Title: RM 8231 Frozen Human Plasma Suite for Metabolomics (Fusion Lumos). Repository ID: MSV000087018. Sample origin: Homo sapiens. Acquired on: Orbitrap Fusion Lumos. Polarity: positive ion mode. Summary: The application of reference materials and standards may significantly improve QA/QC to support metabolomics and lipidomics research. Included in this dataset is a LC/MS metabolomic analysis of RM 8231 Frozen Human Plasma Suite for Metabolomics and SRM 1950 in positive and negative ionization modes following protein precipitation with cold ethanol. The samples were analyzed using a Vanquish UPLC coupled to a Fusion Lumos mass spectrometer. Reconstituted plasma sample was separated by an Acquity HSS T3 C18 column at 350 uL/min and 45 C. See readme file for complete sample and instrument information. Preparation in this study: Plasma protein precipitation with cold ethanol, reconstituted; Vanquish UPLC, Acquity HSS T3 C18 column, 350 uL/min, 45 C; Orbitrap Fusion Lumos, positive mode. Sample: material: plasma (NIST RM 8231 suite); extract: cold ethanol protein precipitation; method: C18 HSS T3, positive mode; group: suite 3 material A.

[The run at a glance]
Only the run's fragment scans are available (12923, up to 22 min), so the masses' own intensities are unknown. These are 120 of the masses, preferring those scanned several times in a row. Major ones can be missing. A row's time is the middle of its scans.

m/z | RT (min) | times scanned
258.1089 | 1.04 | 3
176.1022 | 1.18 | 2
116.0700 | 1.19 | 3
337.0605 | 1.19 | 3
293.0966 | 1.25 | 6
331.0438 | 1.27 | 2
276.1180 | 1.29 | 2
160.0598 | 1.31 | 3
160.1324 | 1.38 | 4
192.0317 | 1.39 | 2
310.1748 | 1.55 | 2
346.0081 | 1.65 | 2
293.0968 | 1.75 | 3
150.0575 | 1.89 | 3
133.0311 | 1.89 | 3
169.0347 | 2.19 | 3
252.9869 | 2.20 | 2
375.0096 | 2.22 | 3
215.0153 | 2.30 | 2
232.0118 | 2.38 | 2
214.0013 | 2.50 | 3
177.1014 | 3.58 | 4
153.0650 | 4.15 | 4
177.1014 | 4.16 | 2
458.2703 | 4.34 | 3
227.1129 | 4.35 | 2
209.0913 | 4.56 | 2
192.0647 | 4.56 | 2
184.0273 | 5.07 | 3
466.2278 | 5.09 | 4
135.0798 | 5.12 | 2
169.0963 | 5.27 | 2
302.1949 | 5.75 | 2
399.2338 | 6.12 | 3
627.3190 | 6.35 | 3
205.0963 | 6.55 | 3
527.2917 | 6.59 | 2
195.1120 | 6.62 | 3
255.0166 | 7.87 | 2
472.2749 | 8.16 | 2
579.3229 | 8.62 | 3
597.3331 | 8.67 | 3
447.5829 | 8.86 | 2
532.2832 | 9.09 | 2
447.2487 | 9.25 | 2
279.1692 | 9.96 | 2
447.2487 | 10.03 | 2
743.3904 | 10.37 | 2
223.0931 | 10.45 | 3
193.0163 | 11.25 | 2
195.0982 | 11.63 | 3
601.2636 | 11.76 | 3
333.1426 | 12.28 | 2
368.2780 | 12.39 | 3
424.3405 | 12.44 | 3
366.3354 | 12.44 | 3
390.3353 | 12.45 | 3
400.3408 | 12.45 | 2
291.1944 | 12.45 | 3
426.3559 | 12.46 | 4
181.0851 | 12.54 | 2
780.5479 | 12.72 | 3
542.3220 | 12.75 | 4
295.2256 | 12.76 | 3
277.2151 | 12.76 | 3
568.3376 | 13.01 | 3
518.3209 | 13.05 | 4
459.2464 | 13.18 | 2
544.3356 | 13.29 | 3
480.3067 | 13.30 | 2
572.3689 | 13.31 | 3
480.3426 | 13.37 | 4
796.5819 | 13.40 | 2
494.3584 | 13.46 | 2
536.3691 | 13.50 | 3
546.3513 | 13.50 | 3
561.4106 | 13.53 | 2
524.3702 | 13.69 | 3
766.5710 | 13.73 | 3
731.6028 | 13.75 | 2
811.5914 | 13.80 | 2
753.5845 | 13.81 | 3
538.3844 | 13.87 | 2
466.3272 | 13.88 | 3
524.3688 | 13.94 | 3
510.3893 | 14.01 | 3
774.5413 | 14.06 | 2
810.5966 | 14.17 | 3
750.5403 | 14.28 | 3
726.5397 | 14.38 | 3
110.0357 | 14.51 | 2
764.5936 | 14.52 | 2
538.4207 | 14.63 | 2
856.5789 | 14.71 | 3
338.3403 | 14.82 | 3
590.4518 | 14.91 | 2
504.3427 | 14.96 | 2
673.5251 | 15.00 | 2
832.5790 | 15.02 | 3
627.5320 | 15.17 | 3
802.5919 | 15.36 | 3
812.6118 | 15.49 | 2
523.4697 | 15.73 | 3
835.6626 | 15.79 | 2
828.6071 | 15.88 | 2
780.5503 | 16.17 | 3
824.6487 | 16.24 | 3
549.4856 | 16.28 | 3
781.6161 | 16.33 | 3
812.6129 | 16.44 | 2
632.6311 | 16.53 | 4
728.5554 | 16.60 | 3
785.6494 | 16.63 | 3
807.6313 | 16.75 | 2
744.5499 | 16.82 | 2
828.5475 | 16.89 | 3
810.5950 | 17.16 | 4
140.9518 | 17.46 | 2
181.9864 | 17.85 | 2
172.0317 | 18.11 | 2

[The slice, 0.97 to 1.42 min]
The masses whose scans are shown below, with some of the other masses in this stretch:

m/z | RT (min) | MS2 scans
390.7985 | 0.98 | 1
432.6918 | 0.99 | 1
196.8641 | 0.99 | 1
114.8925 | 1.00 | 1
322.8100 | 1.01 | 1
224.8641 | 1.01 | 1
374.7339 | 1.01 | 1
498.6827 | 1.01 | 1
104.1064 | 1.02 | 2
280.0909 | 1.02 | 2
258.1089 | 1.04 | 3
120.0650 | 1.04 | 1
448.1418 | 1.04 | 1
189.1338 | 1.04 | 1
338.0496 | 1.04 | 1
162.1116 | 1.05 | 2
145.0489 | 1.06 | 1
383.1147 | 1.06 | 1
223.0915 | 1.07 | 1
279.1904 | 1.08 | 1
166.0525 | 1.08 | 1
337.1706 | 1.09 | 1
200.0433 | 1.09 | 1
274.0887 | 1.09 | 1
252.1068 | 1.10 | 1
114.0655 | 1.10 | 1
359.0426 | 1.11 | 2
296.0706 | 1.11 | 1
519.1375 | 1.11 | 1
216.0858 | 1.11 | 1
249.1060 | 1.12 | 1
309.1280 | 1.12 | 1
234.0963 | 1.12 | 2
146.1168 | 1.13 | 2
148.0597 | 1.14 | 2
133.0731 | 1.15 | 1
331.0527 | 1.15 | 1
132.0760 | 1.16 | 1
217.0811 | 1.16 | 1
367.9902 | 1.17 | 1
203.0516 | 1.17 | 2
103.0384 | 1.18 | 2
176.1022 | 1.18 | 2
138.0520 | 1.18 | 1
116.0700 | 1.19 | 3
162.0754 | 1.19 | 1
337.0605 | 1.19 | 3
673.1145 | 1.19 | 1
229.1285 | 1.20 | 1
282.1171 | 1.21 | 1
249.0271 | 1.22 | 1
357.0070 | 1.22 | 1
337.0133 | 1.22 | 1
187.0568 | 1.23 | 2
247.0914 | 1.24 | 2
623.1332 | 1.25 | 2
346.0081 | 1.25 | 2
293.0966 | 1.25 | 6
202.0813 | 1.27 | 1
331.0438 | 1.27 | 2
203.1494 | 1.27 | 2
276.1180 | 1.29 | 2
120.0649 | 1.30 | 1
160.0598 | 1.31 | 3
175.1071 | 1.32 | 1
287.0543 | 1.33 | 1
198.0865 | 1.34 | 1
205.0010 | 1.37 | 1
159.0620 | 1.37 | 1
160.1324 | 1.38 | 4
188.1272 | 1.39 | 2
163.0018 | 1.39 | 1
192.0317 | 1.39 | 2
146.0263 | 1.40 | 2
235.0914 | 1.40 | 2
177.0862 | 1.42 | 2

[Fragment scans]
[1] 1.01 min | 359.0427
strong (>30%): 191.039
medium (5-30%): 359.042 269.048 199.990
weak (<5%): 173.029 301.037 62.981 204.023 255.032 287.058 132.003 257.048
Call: Ranked ion formulas (unconfirmed): C15H11N4O5S+ 0.56; C9H12N4NaO10+ 0.44. If right, neutral C15H10N4O5S, [M+H]+. Under C15H11N4O5S+: fragments: 301.037 C13H9N4O3S+, 269.048 C13H9N4OS+, 173.029 C4H5N4O4+. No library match.

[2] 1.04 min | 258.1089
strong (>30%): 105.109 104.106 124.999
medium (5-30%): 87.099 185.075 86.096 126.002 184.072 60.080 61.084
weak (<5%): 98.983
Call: Fragment formulas: 184.072 C5H15NO4P+, 124.999 C2H6O4P+, 104.106 C5H14NO+, 86.096 C5H12N+. Ion formula C8H21NO6P+; adduct and structure open. Much of the strong signal is not assigned to this ion.

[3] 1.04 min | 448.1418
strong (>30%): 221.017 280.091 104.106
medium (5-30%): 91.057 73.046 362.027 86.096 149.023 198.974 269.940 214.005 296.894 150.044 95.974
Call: Low-mass fragments fit 104.106 C5H14NO+, 86.096 C5H12N+. Formula: undetermined. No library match.

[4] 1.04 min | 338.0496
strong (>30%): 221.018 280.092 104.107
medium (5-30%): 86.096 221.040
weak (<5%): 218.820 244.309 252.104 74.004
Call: Low-mass fragments fit 104.107 C5H14NO+, 86.096 C5H12N+. Formula: undetermined. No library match.

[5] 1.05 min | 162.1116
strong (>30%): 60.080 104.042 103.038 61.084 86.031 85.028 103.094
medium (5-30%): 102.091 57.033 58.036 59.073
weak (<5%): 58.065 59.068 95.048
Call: Precursor loses C3H9N to 103.038, C2H4O2 to 102.091. Assigned product ions: 103.038 C4H7O3+, 102.091 C5H12NO+, 85.028 C4H5O2+, 60.080 C3H10N+. Ion formula C7H16NO3+; adduct and structure open. Much of the strong signal is not assigned to this ion.

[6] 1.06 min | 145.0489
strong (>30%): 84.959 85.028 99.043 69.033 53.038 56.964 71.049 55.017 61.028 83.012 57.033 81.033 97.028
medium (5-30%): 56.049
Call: Precursor loses CH2O2 to 99.043, C2H4O2 to 85.028, CH2O2 + H2O to 81.033, C2H2O3 to 71.049. Peaks explained: 99.043 C5H7O2+, 85.028 C4H5O2+, 71.049 C4H7O+, 69.033 C4H5O+, 55.017 C3H3O+, 53.038 C4H5+. Ion formula C6H9O4+; adduct and structure open. (p = 1.00)

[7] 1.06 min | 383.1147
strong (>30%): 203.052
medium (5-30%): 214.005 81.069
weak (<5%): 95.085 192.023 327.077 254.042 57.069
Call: Precursor loses C6H12O6 to 203.052. Low-mass fragments fit 81.069 C6H9+. Formula: undetermined. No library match.

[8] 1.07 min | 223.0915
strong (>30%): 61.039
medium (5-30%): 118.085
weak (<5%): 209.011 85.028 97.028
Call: Precursor loses C6H10O5 to 61.039. Tentatively NC(=O)NC1OC(CO)C(O)C(O)C1O (C7H14N2O6, [M+H]+). (p = 0.68). Likely class: Organooxygen compounds.
Candidates for C7H14N2O6 [M+H]+, with the chance of each:
0.68 NC(=O)NC1OC(CO)C(O)C(O)C1O
0.03 N=C(N)OC1OC(CO)C(O)C(O)C1O (in silico)
0.29 not listed

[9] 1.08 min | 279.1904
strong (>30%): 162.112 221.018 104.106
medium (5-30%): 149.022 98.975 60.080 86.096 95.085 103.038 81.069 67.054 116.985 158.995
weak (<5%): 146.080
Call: Low-mass fragments fit 162.112 C7H16NO3+, 104.106 C5H14NO+, 95.085 C7H11+, 86.096 C5H12N+, 60.080 C3H10N+. Formula: undetermined. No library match.

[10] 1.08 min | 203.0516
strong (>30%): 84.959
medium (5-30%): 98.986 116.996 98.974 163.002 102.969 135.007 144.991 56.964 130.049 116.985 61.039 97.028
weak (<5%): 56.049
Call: Likely calcium adduct ion: CaC6H15N2OS+. (p = 0.66)

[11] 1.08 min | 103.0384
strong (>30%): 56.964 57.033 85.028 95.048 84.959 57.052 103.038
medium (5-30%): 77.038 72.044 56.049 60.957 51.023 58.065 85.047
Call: Precursor loses H2O to 85.028, CH2O2 to 57.033. Ion formula C4H7O3+; adduct and structure open. Possibly formed in the source. Much of the strong signal is not assigned to this ion.

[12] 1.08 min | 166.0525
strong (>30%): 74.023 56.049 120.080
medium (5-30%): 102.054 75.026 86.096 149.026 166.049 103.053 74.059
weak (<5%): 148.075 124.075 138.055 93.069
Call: Precursor loses SO3 to 86.096. Likely Methionine sulfoxide, C[S+]([O-])CCC(N)C(=O)O (C5H11NO3S, [M+H]+). (p = 0.85). Likely class: Carboxylic acids and derivatives.
Candidates for C5H11NO3S [M+H]+, with the chance of each:
0.85 Methionine sulfoxide, C[S+]([O-])CCC(N)C(=O)O
0.15 not listed

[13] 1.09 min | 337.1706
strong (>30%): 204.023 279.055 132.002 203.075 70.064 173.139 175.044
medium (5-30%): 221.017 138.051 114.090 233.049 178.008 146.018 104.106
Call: Low-mass fragments fit 173.139 C7H17N4O+, 114.090 C6H12NO+, 104.106 C5H14NO+, 70.064 C4H8N+. Formula: undetermined. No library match.

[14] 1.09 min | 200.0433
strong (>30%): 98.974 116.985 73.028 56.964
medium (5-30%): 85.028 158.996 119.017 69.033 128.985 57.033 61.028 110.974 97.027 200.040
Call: Likely calcium adduct ion: CaC4H13N2O3Na+. (p = 0.63)

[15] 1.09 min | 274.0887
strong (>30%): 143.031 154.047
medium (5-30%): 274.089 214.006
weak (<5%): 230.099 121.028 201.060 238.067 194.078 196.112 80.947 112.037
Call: Assigned product ions: 154.047 C5H9NNaO3+, 143.031 C4H8NaO4+. Likely CC(NC(C=O)C(O)C(O)C(O)CO)C(=O)O (C9H17NO7, [M+Na]+). (p = 0.81).
Candidates for C9H17NO7 [M+Na]+, with the chance of each:
0.81 CC(NC(C=O)C(O)C(O)C(O)CO)C(=O)O
0.03 CC(NC1C(O)OC(CO)C(O)C1O)C(=O)O (in silico)
0.16 not listed

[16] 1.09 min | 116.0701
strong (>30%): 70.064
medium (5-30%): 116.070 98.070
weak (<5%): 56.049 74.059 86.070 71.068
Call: Precursor loses CH2O2 to 70.064. Likely Proline, O=C(O)C1CCCN1 or a close isomer (C5H9NO2, [M+H]+). (p = 0.81). Likely class: Carboxylic acids and derivatives.
Candidates for C5H9NO2 [M+H]+, with the chance of each:
0.46 Proline, O=C(O)C1CCCN1
0.54 not listed

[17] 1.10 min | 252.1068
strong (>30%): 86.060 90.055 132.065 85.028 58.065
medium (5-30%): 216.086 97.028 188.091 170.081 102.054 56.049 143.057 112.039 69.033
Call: Comes out with scan 15, and the two masses fit one molecule, C9H17NO7, as [M+Na]+ there and [M+H]+ here. That would make the ion C9H18NO7+.

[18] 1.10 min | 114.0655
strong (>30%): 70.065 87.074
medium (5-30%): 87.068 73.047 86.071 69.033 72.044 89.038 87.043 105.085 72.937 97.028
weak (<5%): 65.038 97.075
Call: Precursor loses CO to 86.071. Ion formula C4H8N3O+; adduct and structure open. A better scan would help confirm this.

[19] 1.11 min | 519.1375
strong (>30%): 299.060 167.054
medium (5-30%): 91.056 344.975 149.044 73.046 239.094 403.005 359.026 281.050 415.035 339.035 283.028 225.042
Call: Reads as siloxane background ion. (p = 0.95)

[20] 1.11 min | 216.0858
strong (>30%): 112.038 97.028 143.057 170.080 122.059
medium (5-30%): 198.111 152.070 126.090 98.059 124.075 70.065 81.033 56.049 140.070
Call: Fragment formulas: 170.080 C8H12NO3+, 122.059 C7H8NO+, 112.038 C5H6NO2+, 97.028 C5H5O2+. Ion formula C9H14NO5+; adduct and structure open. (p = 0.98)

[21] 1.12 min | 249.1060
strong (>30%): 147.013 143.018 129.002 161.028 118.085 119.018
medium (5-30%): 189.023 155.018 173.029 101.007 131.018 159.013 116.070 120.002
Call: Tentative composition C8H14N6NaO2+. This ion alone may not settle the call. Much of the strong signal is not assigned to this ion.

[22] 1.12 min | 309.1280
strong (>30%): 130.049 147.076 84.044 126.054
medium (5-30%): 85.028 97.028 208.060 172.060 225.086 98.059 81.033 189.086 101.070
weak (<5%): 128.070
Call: Fragment formulas: 147.076 C5H11N2O3+, 130.049 C5H8NO3+. C11H21N2O8+; most likely C11H20N2O8 as [M+H]+. No structure assigned. (p = 0.98). Likely class: Carboxylic acids and derivatives.
Candidates for C11H20N2O8 [M+H]+, with the chance of each:
0.12 NC(=O)CCC(NCC1(O)OCC(O)C(O)C1O)C(=O)O
0.10 NC(=O)CCC(NCC(=O)C(O)C(O)C(O)CO)C(=O)O
0.09 NC(=O)CCC(NC(C=O)C(O)C(O)C(O)CO)C(=O)O (in silico)
0.05 NC(=O)CCC(NC1OC(CO)C(O)C(O)C1O)C(=O)O
0.64 not listed

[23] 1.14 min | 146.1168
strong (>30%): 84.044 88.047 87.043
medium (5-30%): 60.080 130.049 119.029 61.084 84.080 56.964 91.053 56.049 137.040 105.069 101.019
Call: Assigned ions: 87.043 C4H7O2+, 84.044 C4H6NO+. Ion formula C7H16NO2+; adduct and structure open. (p = 1.00).
Candidates for C7H16NO2 [M]+, with the chance of each:
0.06 Acetylcholine, CC(=O)OCC[N+](C)(C)C
0.04 Deoxycarnitine, C[N+](C)(C)CCCC(=O)O
0.03 2-formyloxypropyl(trimethyl)azanium, CC(C[N+](C)(C)C)OC=O
0.87 not listed

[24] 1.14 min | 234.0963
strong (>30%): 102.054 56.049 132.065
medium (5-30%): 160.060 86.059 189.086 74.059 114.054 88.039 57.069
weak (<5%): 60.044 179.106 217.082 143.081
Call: Peaks explained: 102.054 C4H8NO2+, 56.049 C3H6N+. C9H16NO6+; most likely C9H15NO6 as [M+H]+. No structure assigned. (p = 0.84) Likely class: Carboxylic acids and derivatives.

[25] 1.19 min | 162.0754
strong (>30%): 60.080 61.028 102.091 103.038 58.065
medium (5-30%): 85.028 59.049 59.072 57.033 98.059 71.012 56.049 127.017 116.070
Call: Fragments: 103.038 C4H7O3+, 61.028 C2H5O2+, 60.080 C3H10N+. Ion formula C6H12NO4+; adduct and structure open. (p = 1.00)

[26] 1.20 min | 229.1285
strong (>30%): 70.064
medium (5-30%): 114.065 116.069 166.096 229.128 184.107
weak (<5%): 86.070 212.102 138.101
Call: Assigned product ions: 166.096 C8H12N3O+, 116.069 C5H10NO2+, 114.065 C4H8N3O+, 70.064 C4H8N+. [M+H]+ of C9H16N4O3. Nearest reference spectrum N(delta)-(5-Methyl-4-oxo-2-imidazolin-2-yl)ornithine, OC(=O)C(N)CCCNC1=NC(C)C(=O)N1; the fit is partial, so an isomer is as likely. The spectrum does not separate it from Cc1[nH]c(NCCCC(N)C(=O)O)nc1O. Compound class: Carboxylic acids and derivatives.

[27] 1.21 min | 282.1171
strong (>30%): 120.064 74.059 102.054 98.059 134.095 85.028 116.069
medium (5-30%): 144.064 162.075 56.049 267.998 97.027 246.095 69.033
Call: Fragments: 134.095 C9H12N+, 120.064 C4H10NO3+, 102.054 C4H8NO2+, 98.059 C5H8NO+, 85.028 C4H5O2+, 74.059 C3H8NO+. Ion formula C10H20NO8+; adduct and structure open. (p = 0.99)

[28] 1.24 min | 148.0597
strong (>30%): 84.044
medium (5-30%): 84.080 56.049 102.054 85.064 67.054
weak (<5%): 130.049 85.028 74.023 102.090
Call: Losses: H2O (water) to 130.049, CH2O2 (formic acid (or H2O + CO)) to 102.054. Formula C5H9NO4, ion [M+H]+. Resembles glutamic acid (NC(CCC(=O)O)C(=O)O) but not peak for peak; possibly an isomer. Class: Organic acids and derivatives > Carboxylic acids and derivatives.

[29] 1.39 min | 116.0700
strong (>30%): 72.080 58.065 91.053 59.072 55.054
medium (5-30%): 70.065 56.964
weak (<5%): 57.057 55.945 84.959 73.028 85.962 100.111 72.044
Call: Fragment formulas: 72.080 C4H10N+, 70.065 C4H8N+, 58.065 C3H8N+, 55.054 C4H7+. Ion formula C5H10NO2+; adduct and structure open. (p = 0.93).
Candidates for C5H10NO2 [M]+, with the chance of each:
0.13 C[N+](C)(C)C(=O)C=O (in silico)
0.05 C[N+]1(C)CC1C(=O)O (in silico)
0.04 C[N+](C)(C)C1OC1=O (in silico)
0.04 3,3-dimethyl-1,3-oxazolidin-3-ium-2-one, C[N+]1(C)CCOC1=O
0.74 not listed

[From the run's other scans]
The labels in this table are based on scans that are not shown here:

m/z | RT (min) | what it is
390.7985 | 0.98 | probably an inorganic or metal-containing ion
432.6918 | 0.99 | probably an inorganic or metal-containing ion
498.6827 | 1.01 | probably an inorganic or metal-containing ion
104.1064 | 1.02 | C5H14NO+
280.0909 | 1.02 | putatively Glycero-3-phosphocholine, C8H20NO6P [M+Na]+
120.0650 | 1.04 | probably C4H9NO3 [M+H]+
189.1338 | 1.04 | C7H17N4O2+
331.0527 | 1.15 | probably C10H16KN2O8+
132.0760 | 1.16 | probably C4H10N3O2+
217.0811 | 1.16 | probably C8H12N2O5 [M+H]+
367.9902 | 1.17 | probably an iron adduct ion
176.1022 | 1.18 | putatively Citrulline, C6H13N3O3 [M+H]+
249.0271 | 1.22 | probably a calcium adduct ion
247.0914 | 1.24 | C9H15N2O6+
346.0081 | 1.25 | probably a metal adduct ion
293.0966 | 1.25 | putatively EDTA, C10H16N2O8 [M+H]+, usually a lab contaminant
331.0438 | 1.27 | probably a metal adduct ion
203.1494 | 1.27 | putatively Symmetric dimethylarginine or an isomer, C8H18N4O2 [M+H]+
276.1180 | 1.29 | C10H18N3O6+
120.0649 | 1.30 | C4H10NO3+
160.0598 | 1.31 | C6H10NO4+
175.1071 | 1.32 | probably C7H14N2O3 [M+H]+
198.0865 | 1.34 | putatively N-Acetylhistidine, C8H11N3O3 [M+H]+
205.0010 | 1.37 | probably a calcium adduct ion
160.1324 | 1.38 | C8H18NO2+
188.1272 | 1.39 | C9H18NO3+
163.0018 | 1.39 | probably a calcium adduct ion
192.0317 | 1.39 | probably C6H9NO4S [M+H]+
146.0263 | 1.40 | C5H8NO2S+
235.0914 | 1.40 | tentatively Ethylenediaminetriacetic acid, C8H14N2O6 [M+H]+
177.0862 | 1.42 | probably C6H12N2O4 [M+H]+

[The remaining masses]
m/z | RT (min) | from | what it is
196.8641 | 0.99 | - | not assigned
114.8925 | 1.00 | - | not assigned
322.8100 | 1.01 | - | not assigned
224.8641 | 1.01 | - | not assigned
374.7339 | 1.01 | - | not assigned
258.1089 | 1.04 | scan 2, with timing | probably [M+H]+ of the molecule that gives 280.0909 (putatively Glycero-3-phosphocholine)
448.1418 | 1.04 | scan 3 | not assigned
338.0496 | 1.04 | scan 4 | not assigned
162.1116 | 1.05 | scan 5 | probably C7H16NO3+ (the spectrum may be mixed)
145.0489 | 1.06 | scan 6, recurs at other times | C6H9O4+ (perhaps background, or a peak's tail)
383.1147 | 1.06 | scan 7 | not assigned
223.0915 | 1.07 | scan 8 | tentatively NC(=O)NC1OC(CO)C(O)C(O)C1O, C7H14N2O6 [M+H]+
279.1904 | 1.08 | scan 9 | not assigned
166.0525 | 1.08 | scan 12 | likely Methionine sulfoxide, C5H11NO3S [M+H]+
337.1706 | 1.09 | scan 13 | not assigned
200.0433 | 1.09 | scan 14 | probably a calcium adduct ion
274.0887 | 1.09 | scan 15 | likely CC(NC(C=O)C(O)C(O)C(O)CO)C(=O)O, C9H17NO7 [M+Na]+
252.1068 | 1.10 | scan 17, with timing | probably [M+H]+ of the molecule that gives 274.0887 (likely CC(NC(C=O)C(O)C(O)C(O)CO)C(=O)O)
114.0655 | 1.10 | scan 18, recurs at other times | probably C4H8N3O+ (perhaps background, or a peak's tail)
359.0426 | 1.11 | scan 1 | not assigned
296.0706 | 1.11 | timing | probably [M+2Na-H]+ of the molecule that gives 274.0887 (likely CC(NC(C=O)C(O)C(O)C(O)CO)C(=O)O)
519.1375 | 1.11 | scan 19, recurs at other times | probably a siloxane background ion (perhaps background, or a peak's tail)
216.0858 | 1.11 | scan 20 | C9H14NO5+
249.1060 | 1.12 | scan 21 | tentatively C8H14N6NaO2+ (the spectrum may be mixed)
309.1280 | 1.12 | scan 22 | probably C11H20N2O8 [M+H]+
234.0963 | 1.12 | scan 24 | probably C9H15NO6 [M+H]+
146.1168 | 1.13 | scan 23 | C7H16NO2+
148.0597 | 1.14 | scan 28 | tentatively glutamic acid or an isomer, C5H9NO4 [M+H]+
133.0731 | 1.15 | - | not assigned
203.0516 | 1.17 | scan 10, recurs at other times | probably a calcium adduct ion (perhaps background, or a peak's tail)
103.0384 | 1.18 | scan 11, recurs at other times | probably C4H7O3+ (the spectrum may be mixed) (perhaps background, or a peak's tail)
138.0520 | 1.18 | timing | probably [M+Na]+ of the molecule that gives 116.0700 (likely Proline or an isomer)
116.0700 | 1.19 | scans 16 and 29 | likely Proline or an isomer, C5H9NO2 [M+H]+
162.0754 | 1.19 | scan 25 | C6H12NO4+
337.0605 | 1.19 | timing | probably [M+2Na-H]+ of the molecule that gives 293.0966 (putatively EDTA), usually a lab contaminant
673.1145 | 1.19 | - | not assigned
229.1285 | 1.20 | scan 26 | tentatively N(delta)-(5-Methyl-4-oxo-2-imidazolin-2-yl)ornithine or an isomer, C9H16N4O3 [M+H]+
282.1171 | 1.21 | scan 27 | C10H20NO8+
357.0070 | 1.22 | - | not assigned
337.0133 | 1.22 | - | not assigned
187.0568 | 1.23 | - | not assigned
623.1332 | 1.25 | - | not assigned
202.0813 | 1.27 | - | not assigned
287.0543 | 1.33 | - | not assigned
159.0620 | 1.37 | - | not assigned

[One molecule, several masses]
- At 1.02 min, 2 masses probably come from one molecule, putatively Glycero-3-phosphocholine (C8H20NO6P): 280.0909 [M+Na]+ and 258.1089 [M+H]+.
- At 1.09 min, 3 masses probably come from one molecule, likely CC(NC(C=O)C(O)C(O)C(O)CO)C(=O)O (C9H17NO7): 274.0887 [M+Na]+, 252.1068 [M+H]+ and 296.0706 [M+2Na-H]+.
- At 1.19 min, 2 masses probably come from one molecule, likely Proline or an isomer (C5H9NO2): 116.0700 [M+H]+ and 138.0520 [M+Na]+.
- At 1.25 min, 2 masses probably come from one molecule, putatively EDTA (C10H16N2O8), usually a lab contaminant: 293.0966 [M+H]+ and 337.0605 [M+2Na-H]+.